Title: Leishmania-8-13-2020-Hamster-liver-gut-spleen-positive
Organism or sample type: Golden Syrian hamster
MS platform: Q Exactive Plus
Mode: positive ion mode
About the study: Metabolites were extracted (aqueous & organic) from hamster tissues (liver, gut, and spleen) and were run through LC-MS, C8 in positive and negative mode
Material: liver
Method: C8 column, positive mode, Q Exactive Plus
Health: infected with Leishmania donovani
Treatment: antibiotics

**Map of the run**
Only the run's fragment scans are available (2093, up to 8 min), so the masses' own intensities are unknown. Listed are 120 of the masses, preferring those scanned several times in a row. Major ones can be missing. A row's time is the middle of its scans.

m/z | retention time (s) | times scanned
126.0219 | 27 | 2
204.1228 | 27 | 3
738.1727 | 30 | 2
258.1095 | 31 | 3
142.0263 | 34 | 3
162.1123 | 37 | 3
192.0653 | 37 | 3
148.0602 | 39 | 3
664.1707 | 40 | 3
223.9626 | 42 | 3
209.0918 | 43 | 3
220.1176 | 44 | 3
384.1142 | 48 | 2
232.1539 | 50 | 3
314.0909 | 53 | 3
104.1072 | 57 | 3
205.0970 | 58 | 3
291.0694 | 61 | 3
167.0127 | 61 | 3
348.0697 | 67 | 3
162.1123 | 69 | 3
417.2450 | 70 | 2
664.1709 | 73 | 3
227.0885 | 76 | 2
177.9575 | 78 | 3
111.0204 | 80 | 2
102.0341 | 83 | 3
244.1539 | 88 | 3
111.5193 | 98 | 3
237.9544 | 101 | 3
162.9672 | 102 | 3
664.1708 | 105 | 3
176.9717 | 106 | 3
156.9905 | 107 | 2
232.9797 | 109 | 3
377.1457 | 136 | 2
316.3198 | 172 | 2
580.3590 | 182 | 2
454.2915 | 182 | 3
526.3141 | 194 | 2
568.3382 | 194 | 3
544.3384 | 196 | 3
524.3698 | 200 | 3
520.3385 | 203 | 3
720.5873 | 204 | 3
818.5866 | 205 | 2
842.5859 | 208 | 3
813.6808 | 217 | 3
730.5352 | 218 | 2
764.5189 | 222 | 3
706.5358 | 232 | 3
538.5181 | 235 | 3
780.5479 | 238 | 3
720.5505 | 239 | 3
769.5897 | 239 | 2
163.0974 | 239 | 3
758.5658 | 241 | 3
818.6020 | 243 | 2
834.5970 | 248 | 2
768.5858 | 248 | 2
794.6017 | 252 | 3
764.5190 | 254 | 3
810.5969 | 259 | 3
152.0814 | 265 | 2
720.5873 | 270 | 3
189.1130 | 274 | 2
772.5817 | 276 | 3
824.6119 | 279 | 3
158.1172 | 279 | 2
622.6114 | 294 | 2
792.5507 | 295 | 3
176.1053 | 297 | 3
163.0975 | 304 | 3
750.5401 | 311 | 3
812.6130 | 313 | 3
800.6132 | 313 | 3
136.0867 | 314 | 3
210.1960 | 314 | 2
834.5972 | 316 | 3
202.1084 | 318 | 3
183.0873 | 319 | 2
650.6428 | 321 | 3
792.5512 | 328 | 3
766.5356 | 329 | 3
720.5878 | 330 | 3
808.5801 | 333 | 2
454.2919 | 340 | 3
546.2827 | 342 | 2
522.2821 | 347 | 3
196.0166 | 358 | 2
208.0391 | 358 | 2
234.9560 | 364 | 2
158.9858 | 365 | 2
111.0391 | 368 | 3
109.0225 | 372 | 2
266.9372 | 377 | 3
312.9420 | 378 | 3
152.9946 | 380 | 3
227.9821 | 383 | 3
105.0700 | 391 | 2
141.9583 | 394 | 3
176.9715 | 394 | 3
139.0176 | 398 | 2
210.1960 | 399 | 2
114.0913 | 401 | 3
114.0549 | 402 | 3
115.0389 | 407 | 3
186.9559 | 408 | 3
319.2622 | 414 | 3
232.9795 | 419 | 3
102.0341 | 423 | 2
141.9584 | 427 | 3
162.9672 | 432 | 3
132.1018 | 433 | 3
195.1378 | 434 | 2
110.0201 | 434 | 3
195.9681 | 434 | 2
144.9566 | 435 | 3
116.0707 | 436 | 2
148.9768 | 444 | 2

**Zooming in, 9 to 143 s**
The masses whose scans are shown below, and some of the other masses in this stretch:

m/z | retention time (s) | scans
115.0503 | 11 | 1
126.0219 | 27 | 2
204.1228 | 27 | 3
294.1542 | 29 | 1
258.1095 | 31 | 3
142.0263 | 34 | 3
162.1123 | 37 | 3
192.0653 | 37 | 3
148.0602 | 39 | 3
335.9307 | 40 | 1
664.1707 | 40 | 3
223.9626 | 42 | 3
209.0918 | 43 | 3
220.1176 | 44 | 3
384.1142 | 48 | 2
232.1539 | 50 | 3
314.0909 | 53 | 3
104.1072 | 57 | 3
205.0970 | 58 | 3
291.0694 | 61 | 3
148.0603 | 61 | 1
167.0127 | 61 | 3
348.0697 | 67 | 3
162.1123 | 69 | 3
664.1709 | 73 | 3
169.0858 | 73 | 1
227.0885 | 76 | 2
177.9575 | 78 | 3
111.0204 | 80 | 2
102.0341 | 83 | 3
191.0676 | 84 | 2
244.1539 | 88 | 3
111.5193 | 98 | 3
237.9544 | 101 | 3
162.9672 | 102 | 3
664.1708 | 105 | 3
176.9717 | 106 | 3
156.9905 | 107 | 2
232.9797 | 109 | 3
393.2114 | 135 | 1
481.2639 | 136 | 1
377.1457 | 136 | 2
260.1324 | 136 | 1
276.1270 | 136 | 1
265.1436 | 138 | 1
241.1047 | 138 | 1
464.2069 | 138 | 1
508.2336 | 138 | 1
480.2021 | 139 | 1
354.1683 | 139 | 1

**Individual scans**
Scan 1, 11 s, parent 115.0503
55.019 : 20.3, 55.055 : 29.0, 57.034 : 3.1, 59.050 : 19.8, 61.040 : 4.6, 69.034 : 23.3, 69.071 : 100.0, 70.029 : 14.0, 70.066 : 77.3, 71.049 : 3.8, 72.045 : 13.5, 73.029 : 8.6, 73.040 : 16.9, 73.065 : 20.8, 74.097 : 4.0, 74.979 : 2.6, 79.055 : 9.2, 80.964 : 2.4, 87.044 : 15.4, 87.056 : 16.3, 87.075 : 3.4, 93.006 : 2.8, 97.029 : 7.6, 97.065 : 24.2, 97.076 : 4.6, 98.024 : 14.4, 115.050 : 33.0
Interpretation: Tentative composition C4H7N2O2+.

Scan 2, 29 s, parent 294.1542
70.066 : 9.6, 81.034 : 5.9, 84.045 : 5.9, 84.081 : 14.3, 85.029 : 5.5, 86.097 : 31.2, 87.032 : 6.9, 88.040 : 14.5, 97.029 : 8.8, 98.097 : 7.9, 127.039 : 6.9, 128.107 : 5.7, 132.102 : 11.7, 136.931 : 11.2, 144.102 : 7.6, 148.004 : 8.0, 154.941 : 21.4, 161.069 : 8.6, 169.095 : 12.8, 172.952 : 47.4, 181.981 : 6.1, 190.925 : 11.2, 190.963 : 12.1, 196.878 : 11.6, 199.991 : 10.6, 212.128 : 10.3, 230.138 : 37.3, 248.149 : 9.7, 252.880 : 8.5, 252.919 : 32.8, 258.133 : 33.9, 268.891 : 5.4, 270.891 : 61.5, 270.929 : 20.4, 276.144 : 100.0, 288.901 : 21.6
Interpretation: Likely formula C12H23NO7 ([M+H]+, ion C12H24NO7+).

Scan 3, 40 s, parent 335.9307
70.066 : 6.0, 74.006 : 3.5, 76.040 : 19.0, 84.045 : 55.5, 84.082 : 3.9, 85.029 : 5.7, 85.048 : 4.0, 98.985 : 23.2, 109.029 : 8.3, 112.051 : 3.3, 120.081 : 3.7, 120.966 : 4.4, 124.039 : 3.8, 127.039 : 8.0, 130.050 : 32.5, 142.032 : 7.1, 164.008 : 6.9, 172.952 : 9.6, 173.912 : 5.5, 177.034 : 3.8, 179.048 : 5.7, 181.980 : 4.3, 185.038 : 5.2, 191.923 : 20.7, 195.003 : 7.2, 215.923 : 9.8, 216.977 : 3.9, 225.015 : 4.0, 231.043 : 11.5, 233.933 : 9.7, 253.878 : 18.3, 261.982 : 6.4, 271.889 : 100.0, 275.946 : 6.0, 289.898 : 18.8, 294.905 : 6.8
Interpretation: Low-mass fragments fit 130.050 C5H8NO3+, 109.029 C6H5O2+, 85.029 C4H5O2+, 84.045 C4H6NO+, 76.040 C2H6NO2+, 70.066 C4H8N+. Possible markers: 84.045 (glutamate or glutamine fragment). No confident formula. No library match.

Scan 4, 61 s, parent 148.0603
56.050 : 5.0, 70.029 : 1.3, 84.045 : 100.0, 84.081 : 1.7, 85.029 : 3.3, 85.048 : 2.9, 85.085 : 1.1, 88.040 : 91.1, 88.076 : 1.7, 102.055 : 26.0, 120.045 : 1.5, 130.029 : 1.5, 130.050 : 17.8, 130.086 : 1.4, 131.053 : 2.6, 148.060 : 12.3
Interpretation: [M+H]+ of C5H9NO4; best candidate, uncertain: glutamic acid, NC(CCC(=O)O)C(=O)O. Class: Carboxylic acids and derivatives.
Peak assignments: 56.050 = C3H6N+ loss of C2H4O4; 84.045 = C4H6NO+ loss of CH2O2 + H2O; 88.040 = C3H6NO2+ loss of C2H4O2; 102.055 = C4H8NO2+ loss of CH2O2; 130.050 = C5H8NO3+ loss of H2O; 148.060 = precursor
Ranked candidates for C5H9NO4 [M+H]+: glutamic acid, NC(CCC(=O)O)C(=O)O, p=0.51; CC(N)(CC(=O)O)C(=O)O, p=0.08; 3-Aminopentanedioic acid, NC(CC(=O)O)CC(=O)O, p=0.07; N-methyl-d-aspartic acid, CNC(CC(=O)O)C(=O)O, p=0.03; something else, p=0.31

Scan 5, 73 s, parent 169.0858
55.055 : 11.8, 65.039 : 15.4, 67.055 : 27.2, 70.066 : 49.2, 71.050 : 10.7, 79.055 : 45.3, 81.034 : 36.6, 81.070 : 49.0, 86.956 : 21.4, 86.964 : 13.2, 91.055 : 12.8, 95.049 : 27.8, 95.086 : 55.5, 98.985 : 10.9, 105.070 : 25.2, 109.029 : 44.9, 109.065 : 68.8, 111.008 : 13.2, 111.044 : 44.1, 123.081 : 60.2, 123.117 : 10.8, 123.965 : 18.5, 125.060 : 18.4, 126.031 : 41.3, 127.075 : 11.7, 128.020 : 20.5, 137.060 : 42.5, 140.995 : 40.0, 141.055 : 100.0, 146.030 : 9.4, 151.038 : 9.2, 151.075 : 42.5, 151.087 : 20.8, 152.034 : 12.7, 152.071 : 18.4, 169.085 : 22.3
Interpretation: Losses from the precursor: C2H4 to 141.055, CH2O2 to 123.081, C2H4O2 to 109.065, C2H2O3 to 95.086. Low-mass fragments fit 125.060 C7H9O2+, 111.044 C6H7O2+, 111.008 C5H3O3+, 105.070 C8H9+, 95.086 C7H11+, 95.049 C6H7O+, 91.055 C7H7+, 81.070 C6H9+, 81.034 C5H5O+, 79.055 C6H7+, 71.050 C4H7O+, 67.055 C5H7+, 65.039 C5H5+, 55.055 C4H7+. No confident formula. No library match.

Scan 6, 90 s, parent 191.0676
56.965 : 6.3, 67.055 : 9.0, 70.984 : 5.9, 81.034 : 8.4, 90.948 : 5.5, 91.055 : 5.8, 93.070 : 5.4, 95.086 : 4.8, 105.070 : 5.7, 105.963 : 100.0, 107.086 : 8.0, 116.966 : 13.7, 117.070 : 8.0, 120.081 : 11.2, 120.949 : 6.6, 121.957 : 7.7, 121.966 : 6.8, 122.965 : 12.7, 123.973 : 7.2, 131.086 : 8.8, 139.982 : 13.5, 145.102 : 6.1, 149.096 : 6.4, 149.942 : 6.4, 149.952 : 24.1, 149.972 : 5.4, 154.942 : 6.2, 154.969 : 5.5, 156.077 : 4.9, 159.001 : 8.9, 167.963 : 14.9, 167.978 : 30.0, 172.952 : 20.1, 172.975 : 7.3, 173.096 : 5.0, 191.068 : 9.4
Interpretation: Low-mass fragments fit 107.086 C8H11+, 105.070 C8H9+, 93.070 C7H9+, 91.055 C7H7+, 81.034 C5H5O+, 67.055 C5H7+. No confident formula. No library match.

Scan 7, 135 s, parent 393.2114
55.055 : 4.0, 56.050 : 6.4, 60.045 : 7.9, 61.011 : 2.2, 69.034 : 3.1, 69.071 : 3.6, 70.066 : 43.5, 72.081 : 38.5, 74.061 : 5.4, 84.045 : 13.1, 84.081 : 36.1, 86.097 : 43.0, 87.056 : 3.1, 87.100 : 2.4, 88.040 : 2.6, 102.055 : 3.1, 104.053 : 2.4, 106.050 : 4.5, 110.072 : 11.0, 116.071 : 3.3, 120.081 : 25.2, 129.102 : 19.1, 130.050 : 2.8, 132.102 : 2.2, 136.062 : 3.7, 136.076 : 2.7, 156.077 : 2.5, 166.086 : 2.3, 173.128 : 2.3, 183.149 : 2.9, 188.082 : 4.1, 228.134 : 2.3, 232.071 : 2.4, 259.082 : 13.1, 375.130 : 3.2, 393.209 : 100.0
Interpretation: Low-mass fragments fit 156.077 C6H10N3O2+, 130.050 C5H8NO3+, 120.081 C8H10N+, 116.071 C5H10NO2+, 110.072 C5H8N3+, 106.050 C3H8NO3+, 102.055 C4H8NO2+, 88.040 C3H6NO2+, 87.056 C3H7N2O+, 86.097 C5H12N+, 84.081 C5H10N+, 84.045 C4H6NO+, 74.061 C3H8NO+, 72.081 C4H10N+, 70.066 C4H8N+, 69.071 C5H9+, 69.034 C4H5O+, 60.045 C2H6NO+, 56.050 C3H6N+, 55.055 C4H7+. Possible markers: 120.081 (phenylalanine immonium), 110.072 (histidine immonium), 84.081 (lysine or pipecolate immonium). No confident formula. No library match.

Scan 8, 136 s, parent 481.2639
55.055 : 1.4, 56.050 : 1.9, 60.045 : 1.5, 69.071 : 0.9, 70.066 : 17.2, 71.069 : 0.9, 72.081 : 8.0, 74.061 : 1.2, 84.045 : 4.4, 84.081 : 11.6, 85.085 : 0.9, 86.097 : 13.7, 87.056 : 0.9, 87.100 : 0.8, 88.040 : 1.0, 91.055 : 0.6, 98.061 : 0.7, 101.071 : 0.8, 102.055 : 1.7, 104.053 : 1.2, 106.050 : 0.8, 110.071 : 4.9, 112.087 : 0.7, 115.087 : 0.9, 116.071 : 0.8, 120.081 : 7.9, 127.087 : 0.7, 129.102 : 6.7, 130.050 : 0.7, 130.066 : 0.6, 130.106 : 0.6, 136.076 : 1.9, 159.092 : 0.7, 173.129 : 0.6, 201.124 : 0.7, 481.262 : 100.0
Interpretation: Low-mass fragments fit 120.081 C8H10N+, 115.087 C5H11N2O+, 110.071 C5H8N3+, 102.055 C4H8NO2+, 88.040 C3H6NO2+, 87.056 C3H7N2O+, 86.097 C5H12N+, 84.081 C5H10N+, 84.045 C4H6NO+, 74.061 C3H8NO+, 72.081 C4H10N+, 70.066 C4H8N+, 69.071 C5H9+, 60.045 C2H6NO+, 56.050 C3H6N+, 55.055 C4H7+. Possible markers: 120.081 (phenylalanine immonium), 110.071 (histidine immonium), 86.097 (leucine or isoleucine immonium). Tentative formulas, best first: C23H37N4O7+, score 0.10. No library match.

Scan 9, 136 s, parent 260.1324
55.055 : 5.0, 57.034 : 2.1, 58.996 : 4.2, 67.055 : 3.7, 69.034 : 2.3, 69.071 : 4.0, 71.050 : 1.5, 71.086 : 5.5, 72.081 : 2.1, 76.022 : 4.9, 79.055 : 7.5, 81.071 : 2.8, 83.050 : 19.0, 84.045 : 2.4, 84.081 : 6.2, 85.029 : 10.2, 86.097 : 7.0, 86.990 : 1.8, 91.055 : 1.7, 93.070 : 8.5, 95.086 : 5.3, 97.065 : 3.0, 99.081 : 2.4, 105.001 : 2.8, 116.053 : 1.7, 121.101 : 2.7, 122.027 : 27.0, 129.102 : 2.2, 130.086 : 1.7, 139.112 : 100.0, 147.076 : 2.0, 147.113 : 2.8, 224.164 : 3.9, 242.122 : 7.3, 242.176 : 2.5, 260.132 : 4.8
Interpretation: Likely formula C12H21NO3S ([M+H]+, ion C12H22NO3S+).
Peak assignments: 55.055 = C4H7+; 58.996 = C2H3S+; 69.071 = C5H9+; 71.086 = C5H11+; 76.022 = C2H6NS+; 79.055 = C6H7+; 83.050 = C5H7O+; 84.081 = C5H10N+; 85.029 = C4H5O2+; 86.097 = C5H12N+; 93.070 = C7H9+; 95.086 = C7H11+; 122.027 = C3H8NO2S+; 139.112 = C9H15O+; 242.122 = C12H20NO2S+ loss of H2O; 260.132 = precursor

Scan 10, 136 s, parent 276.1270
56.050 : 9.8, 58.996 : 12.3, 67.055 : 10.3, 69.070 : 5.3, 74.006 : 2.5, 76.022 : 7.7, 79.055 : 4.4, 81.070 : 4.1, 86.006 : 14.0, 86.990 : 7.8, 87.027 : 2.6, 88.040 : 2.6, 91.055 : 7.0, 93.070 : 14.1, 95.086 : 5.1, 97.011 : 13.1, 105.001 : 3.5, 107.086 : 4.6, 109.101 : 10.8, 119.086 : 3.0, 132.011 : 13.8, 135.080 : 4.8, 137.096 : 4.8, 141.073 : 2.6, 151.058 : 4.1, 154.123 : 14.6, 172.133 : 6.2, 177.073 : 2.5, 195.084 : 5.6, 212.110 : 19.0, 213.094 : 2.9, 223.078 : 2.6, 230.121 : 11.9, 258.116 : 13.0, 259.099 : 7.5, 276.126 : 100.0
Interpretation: [M+H]+ of C12H21NO4S; best candidate, uncertain: 2-(7-carboxyheptyl)-1,3-thiazolidine-4-carboxylic acid, O=C(O)CCCCCCCC1NC(C(=O)O)CS1. Class: Carboxylic acids and derivatives.
Peak assignments: 56.050 = C3H6N+; 58.996 = C2H3S+; 67.055 = C5H7+; 69.070 = C5H9+; 74.006 = C2H4NS+; 76.022 = C2H6NS+; 79.055 = C6H7+; 81.070 = C6H9+; 86.006 = C3H4NS+; 86.990 = C3H3OS+; 87.027 = C4H7S+; 88.040 = C3H6NO2+; 91.055 = C7H7+; 93.070 = C7H9+; 95.086 = C7H11+; 97.011 = C5H5S+; 105.001 = C3H5O2S+; 107.086 = C8H11+; 109.101 = C8H13+; 119.086 = C9H11+; 132.011 = C4H6NO2S+; 135.080 = C9H11O+; 137.096 = C9H13O+; 141.073 = C8H13S+; 151.058 = C9H11S+; 154.123 = C9H16NO+; 172.133 = C9H18NO2+; 177.073 = C11H13S+; 195.084 = C11H15OS+; 212.110 = C11H18NOS+ loss of CH2O2 + H2O; 213.094 = C11H17O2S+ loss of CH5NO2; 223.078 = C12H15O2S+ loss of 2 H2O + NH3; 230.121 = C11H20NO2S+ loss of CH2O2; 258.116 = C12H20NO3S+ loss of H2O; 259.099 = C12H19O4S+ loss of NH3; 276.126 = precursor
Ranked candidates for C12H21NO4S [M+H]+: 2-(7-carboxyheptyl)-1,3-thiazolidine-4-carboxylic acid, O=C(O)CCCCCCCC1NC(C(=O)O)CS1, p=0.68; something else, p=0.32

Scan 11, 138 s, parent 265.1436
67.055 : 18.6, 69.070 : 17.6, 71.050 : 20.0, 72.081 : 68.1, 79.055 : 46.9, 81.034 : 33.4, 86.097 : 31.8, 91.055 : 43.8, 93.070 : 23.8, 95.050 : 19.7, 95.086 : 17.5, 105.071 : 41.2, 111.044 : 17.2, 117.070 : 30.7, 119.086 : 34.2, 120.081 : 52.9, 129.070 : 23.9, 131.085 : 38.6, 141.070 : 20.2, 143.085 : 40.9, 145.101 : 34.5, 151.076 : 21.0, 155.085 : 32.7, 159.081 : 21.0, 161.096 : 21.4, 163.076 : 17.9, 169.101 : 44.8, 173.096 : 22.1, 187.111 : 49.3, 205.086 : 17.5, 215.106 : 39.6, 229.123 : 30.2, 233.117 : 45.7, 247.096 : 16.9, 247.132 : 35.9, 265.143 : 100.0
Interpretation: Losses from the precursor: 2 H2O to 229.123, C6H10O4 to 119.086. Low-mass fragments fit 145.101 C11H13+, 143.085 C11H11+, 131.085 C10H11+, 129.070 C10H9+, 120.081 C8H10N+, 119.086 C9H11+, 117.070 C9H9+, 111.044 C6H7O2+, 105.071 C8H9+, 95.086 C7H11+, 95.050 C6H7O+, 93.070 C7H9+, 91.055 C7H7+, 86.097 C5H12N+, 81.034 C5H5O+, 79.055 C6H7+, 72.081 C4H10N+, 71.050 C4H7O+, 69.070 C5H9+, 67.055 C5H7+. Possible markers: 120.081 (phenylalanine immonium), 91.055 (benzyl or tropylium), 86.097 (leucine or isoleucine immonium). Tentative formulas, best first: C16H17N4+, score 0.18. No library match.

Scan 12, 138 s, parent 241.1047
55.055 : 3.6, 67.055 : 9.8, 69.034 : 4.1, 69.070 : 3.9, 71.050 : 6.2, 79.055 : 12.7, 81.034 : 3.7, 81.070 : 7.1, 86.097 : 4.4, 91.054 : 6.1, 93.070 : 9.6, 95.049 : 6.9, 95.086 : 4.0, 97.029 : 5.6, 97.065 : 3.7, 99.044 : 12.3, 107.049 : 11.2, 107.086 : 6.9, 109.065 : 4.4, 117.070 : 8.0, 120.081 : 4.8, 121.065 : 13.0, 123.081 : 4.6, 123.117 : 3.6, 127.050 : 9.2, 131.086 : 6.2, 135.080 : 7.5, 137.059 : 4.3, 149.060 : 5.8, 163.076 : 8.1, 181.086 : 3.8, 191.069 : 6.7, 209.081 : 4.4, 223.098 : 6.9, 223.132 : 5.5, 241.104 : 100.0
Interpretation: Low-mass fragments fit 131.086 C10H11+, 120.081 C8H10N+, 117.070 C9H9+, 99.044 C5H7O2+, 97.065 C6H9O+, 95.086 C7H11+, 91.054 C7H7+, 86.097 C5H12N+, 81.070 C6H9+, 79.055 C6H7+, 71.050 C4H7O+, 69.070 C5H9+, 69.034 C4H5O+, 67.055 C5H7+, 55.055 C4H7+. Possible markers: 120.081 (phenylalanine immonium), 91.054 (benzyl or tropylium), 86.097 (leucine or isoleucine immonium). No confident formula. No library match.

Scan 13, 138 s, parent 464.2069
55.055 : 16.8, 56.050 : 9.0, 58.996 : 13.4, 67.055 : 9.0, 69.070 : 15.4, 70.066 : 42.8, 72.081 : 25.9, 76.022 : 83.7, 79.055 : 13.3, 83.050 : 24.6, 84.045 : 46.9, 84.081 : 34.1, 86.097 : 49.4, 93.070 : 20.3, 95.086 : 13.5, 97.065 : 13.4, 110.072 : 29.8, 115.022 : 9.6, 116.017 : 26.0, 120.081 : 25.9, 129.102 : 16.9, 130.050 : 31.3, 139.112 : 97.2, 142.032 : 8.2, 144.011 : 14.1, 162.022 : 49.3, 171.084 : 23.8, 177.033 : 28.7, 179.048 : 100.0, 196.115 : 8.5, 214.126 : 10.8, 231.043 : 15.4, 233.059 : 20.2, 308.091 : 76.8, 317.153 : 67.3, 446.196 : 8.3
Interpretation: [M+H]+ of C19H33N3O8S; probably 4-hydroxynonenal glutathione, CCCCCC(O)C(CC=O)SCC(NC(=O)CCC(N)C(=O)O)C(=O)NCC(=O)O or a near isomer. Class: Carboxylic acids and derivatives.
Peak assignments: 55.055 = C4H7+; 56.050 = C3H6N+; 58.996 = C2H3S+; 67.055 = C5H7+; 69.070 = C5H9+; 70.066 = C4H8N+; 72.081 = C4H10N+; 76.022 = C2H6NS+; 79.055 = C6H7+; 83.050 = C5H7O+; 84.045 = C4H6NO+; 84.081 = C5H10N+; 86.097 = C5H12N+; 93.070 = C7H9+; 95.086 = C7H11+; 97.065 = C6H9O+; 110.072 = C5H8N3+; 115.022 = C5H7OS+; 116.017 = C4H6NOS+; 120.081 = C8H10N+; 129.102 = C6H13N2O+; 130.050 = C5H8NO3+; 139.112 = C9H15O+; 142.032 = C6H8NOS+; 144.011 = C5H6NO2S+; 162.022 = C5H8NO3S+; 171.084 = C9H15OS+; 177.033 = C5H9N2O3S+; 179.048 = C5H11N2O3S+; 196.115 = C11H18NS+; 214.126 = C11H20NOS+; 308.091 = C10H18N3O6S+; 317.153 = C14H25N2O4S+; 446.196 = C19H32N3O7S+ loss of H2O

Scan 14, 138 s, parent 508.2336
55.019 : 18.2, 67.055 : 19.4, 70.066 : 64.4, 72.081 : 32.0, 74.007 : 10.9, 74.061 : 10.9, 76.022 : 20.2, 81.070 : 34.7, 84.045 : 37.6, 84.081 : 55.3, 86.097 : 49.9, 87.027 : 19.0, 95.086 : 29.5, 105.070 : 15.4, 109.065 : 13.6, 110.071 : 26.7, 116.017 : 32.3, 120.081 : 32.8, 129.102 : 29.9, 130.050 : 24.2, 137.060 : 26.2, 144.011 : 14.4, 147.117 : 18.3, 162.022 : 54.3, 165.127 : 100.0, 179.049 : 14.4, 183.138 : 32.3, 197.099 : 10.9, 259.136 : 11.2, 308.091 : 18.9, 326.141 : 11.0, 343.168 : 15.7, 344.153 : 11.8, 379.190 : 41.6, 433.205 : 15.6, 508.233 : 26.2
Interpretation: Losses from the precursor: C2H5NO2 to 433.205. Low-mass fragments fit 147.117 C11H15+, 130.050 C5H8NO3+, 120.081 C8H10N+, 110.071 C5H8N3+, 105.070 C8H9+, 95.086 C7H11+, 86.097 C5H12N+, 84.081 C5H10N+, 84.045 C4H6NO+, 81.070 C6H9+, 74.061 C3H8NO+, 72.081 C4H10N+, 70.066 C4H8N+, 67.055 C5H7+, 55.019 C3H3O+. Possible markers: 120.081 (phenylalanine immonium), 110.071 (histidine immonium), 86.097 (leucine or isoleucine immonium). No confident formula. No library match.

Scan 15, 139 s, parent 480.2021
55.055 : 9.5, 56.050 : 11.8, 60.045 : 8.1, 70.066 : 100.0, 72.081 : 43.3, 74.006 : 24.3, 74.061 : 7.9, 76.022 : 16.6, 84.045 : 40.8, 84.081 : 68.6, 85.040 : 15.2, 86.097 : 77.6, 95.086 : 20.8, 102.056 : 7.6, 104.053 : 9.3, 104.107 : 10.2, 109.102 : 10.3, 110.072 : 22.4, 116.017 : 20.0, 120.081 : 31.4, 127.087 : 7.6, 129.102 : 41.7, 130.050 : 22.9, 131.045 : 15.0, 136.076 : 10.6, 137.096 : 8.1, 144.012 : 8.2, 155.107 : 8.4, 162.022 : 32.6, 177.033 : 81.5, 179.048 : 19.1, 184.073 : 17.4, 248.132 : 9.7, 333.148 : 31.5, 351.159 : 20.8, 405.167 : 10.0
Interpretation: Tentative composition C19H34N3O9S+. A better scan would help confirm this.
Peak assignments: 55.055 = C4H7+; 56.050 = C3H6N+; 60.045 = C2H6NO+; 70.066 = C4H8N+; 72.081 = C4H10N+; 74.006 = C2H4NS+; 74.061 = C3H8NO+; 76.022 = C2H6NS+; 84.045 = C4H6NO+; 84.081 = C5H10N+; 85.040 = C3H5N2O+; 86.097 = C5H12N+; 95.086 = C7H11+; 102.056 = C4H8NO2+; 104.053 = C4H10NS+; 104.107 = C5H14NO+; 109.102 = C8H13+; 110.072 = C5H8N3+; 116.017 = C4H6NOS+; 120.081 = C8H10N+; 127.087 = C6H11N2O+; 129.102 = C6H13N2O+; 130.050 = C5H8NO3+; 131.045 = C4H7N2O3+; 136.076 = C8H10NO+; 137.096 = C9H13O+; 144.012 = C5H6NO2S+; 155.107 = C9H15O2+; 162.022 = C5H8NO3S+; 177.033 = C5H9N2O3S+; 179.048 = C5H11N2O3S+; 248.132 = C11H22NO3S+; 333.148 = C14H25N2O5S+; 351.159 = C14H27N2O6S+

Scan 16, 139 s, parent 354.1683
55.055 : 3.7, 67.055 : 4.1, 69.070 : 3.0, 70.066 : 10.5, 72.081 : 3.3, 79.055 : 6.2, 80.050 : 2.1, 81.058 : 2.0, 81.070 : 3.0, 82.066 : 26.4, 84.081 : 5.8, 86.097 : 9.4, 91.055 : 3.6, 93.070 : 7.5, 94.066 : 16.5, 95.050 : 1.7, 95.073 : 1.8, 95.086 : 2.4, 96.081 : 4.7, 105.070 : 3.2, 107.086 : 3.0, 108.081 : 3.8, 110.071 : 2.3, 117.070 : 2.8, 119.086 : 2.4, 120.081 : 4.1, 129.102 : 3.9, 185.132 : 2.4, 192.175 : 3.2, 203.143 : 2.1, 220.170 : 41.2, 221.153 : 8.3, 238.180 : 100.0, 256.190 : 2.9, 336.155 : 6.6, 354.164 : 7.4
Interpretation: Low-mass fragments fit 94.066 C6H8N+, 93.070 C7H9+, 86.097 C5H12N+, 84.081 C5H10N+, 82.066 C5H8N+, 79.055 C6H7+, 70.066 C4H8N+. No confident formula. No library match.

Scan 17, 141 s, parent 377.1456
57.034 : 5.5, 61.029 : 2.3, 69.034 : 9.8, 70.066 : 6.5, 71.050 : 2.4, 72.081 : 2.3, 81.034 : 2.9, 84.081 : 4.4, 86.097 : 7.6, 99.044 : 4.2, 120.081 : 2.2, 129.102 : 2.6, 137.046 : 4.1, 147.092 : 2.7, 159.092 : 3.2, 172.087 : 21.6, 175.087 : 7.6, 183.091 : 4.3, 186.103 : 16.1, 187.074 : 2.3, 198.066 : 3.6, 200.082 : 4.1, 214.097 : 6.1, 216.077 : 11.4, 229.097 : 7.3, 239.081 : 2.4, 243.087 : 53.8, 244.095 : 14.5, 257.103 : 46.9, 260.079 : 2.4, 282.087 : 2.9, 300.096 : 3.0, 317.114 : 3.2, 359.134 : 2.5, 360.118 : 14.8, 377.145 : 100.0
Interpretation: [M+H]+ of C17H20N4O6, probably Riboflavin, Cc1cc2nc3c(=O)[nH]c(=O)nc-3n(CC(O)C(O)C(O)CO)c2cc1C. Class: Pteridines and derivatives.
Peak assignments: 57.034 = C3H5O+; 61.029 = C2H5O2+; 69.034 = C4H5O+; 70.066 = C4H8N+; 71.050 = C4H7O+; 72.081 = C4H10N+; 81.034 = C5H5O+; 84.081 = C5H10N+; 86.097 = C5H12N+; 99.044 = C5H7O2+; 120.081 = C8H10N+; 129.102 = C6H13N2O+; 147.092 = C9H11N2+; 159.092 = C10H11N2+; 172.087 = C10H10N3+; 175.087 = C10H11N2O+; 183.091 = C12H11N2+; 186.103 = C11H12N3+; 198.066 = C11H8N3O+; 200.082 = C11H10N3O+; 214.097 = C12H12N3O+; 216.077 = C11H10N3O2+; 229.097 = C13H13N2O2+; 239.081 = C14H11N2O2+; 282.087 = C15H12N3O3+; 317.114 = C16H17N2O5+ loss of CH4N2O; 359.134 = C17H19N4O5+ loss of H2O; 360.118 = C17H18N3O6+ loss of NH3; 377.145 = precursor
Ranked candidates for C17H20N4O6 [M+H]+: Riboflavin, Cc1cc2nc3c(=O)[nH]c(=O)nc-3n(CC(O)C(O)C(O)CO)c2cc1C, p=0.74; Cc1cc2nc(-c3nnco3)c(=O)n(CC(O)C(O)C(O)CO)c2cc1C, p=0.11; Cc1cc(CC(O)C(O)C(O)CO)c2nc3[nH]c(=O)[nH]c(=O)c3nc2c1C, p=0.06; something else, p=0.09

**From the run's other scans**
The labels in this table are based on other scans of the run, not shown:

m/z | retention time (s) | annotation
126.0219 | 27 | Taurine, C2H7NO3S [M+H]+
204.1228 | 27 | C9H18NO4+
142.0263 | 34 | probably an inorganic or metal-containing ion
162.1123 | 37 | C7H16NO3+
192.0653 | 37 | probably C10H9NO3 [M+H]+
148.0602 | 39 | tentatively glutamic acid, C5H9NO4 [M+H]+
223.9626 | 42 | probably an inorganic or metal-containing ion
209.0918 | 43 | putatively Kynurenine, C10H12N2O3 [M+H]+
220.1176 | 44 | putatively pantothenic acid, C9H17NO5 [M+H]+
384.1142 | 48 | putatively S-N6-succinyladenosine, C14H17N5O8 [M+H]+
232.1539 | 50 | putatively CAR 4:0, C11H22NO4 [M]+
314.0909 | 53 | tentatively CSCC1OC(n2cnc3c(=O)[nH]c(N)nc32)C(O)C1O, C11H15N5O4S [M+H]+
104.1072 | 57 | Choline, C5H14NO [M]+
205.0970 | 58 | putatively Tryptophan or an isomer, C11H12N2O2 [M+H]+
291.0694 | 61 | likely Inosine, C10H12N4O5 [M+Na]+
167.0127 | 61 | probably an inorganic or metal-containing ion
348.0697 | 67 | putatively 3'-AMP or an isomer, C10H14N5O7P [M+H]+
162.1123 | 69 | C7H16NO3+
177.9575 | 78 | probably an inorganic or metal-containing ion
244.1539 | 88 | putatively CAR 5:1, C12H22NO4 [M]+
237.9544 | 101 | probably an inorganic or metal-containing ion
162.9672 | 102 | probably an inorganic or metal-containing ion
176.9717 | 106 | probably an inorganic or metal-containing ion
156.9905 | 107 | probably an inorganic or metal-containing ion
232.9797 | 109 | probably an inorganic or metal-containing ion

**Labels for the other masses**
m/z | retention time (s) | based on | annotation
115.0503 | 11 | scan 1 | tentatively C4H7N2O2+
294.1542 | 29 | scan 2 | probably C12H23NO7 [M+H]+
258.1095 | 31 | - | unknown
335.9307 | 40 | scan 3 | unknown
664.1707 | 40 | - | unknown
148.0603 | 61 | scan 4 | tentatively glutamic acid, C5H9NO4 [M+H]+
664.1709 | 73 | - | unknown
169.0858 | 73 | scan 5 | unknown
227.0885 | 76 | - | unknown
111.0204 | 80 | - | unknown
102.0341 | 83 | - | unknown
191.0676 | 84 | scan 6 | unknown
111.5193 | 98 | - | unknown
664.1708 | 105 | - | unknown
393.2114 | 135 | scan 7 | unknown
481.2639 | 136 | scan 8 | unknown
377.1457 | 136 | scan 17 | likely Riboflavin, C17H20N4O6 [M+H]+
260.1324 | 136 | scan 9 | probably C12H21NO3S [M+H]+
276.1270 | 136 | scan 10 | tentatively 2-(7-carboxyheptyl)-1,3-thiazolidine-4-carboxylic acid, C12H21NO4S [M+H]+
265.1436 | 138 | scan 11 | unknown
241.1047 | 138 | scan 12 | unknown
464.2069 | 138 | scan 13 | likely 4-hydroxynonenal glutathione or an isomer, C19H33N3O8S [M+H]+
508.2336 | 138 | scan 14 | unknown
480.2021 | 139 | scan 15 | tentatively C19H34N3O9S+
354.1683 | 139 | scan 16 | unknown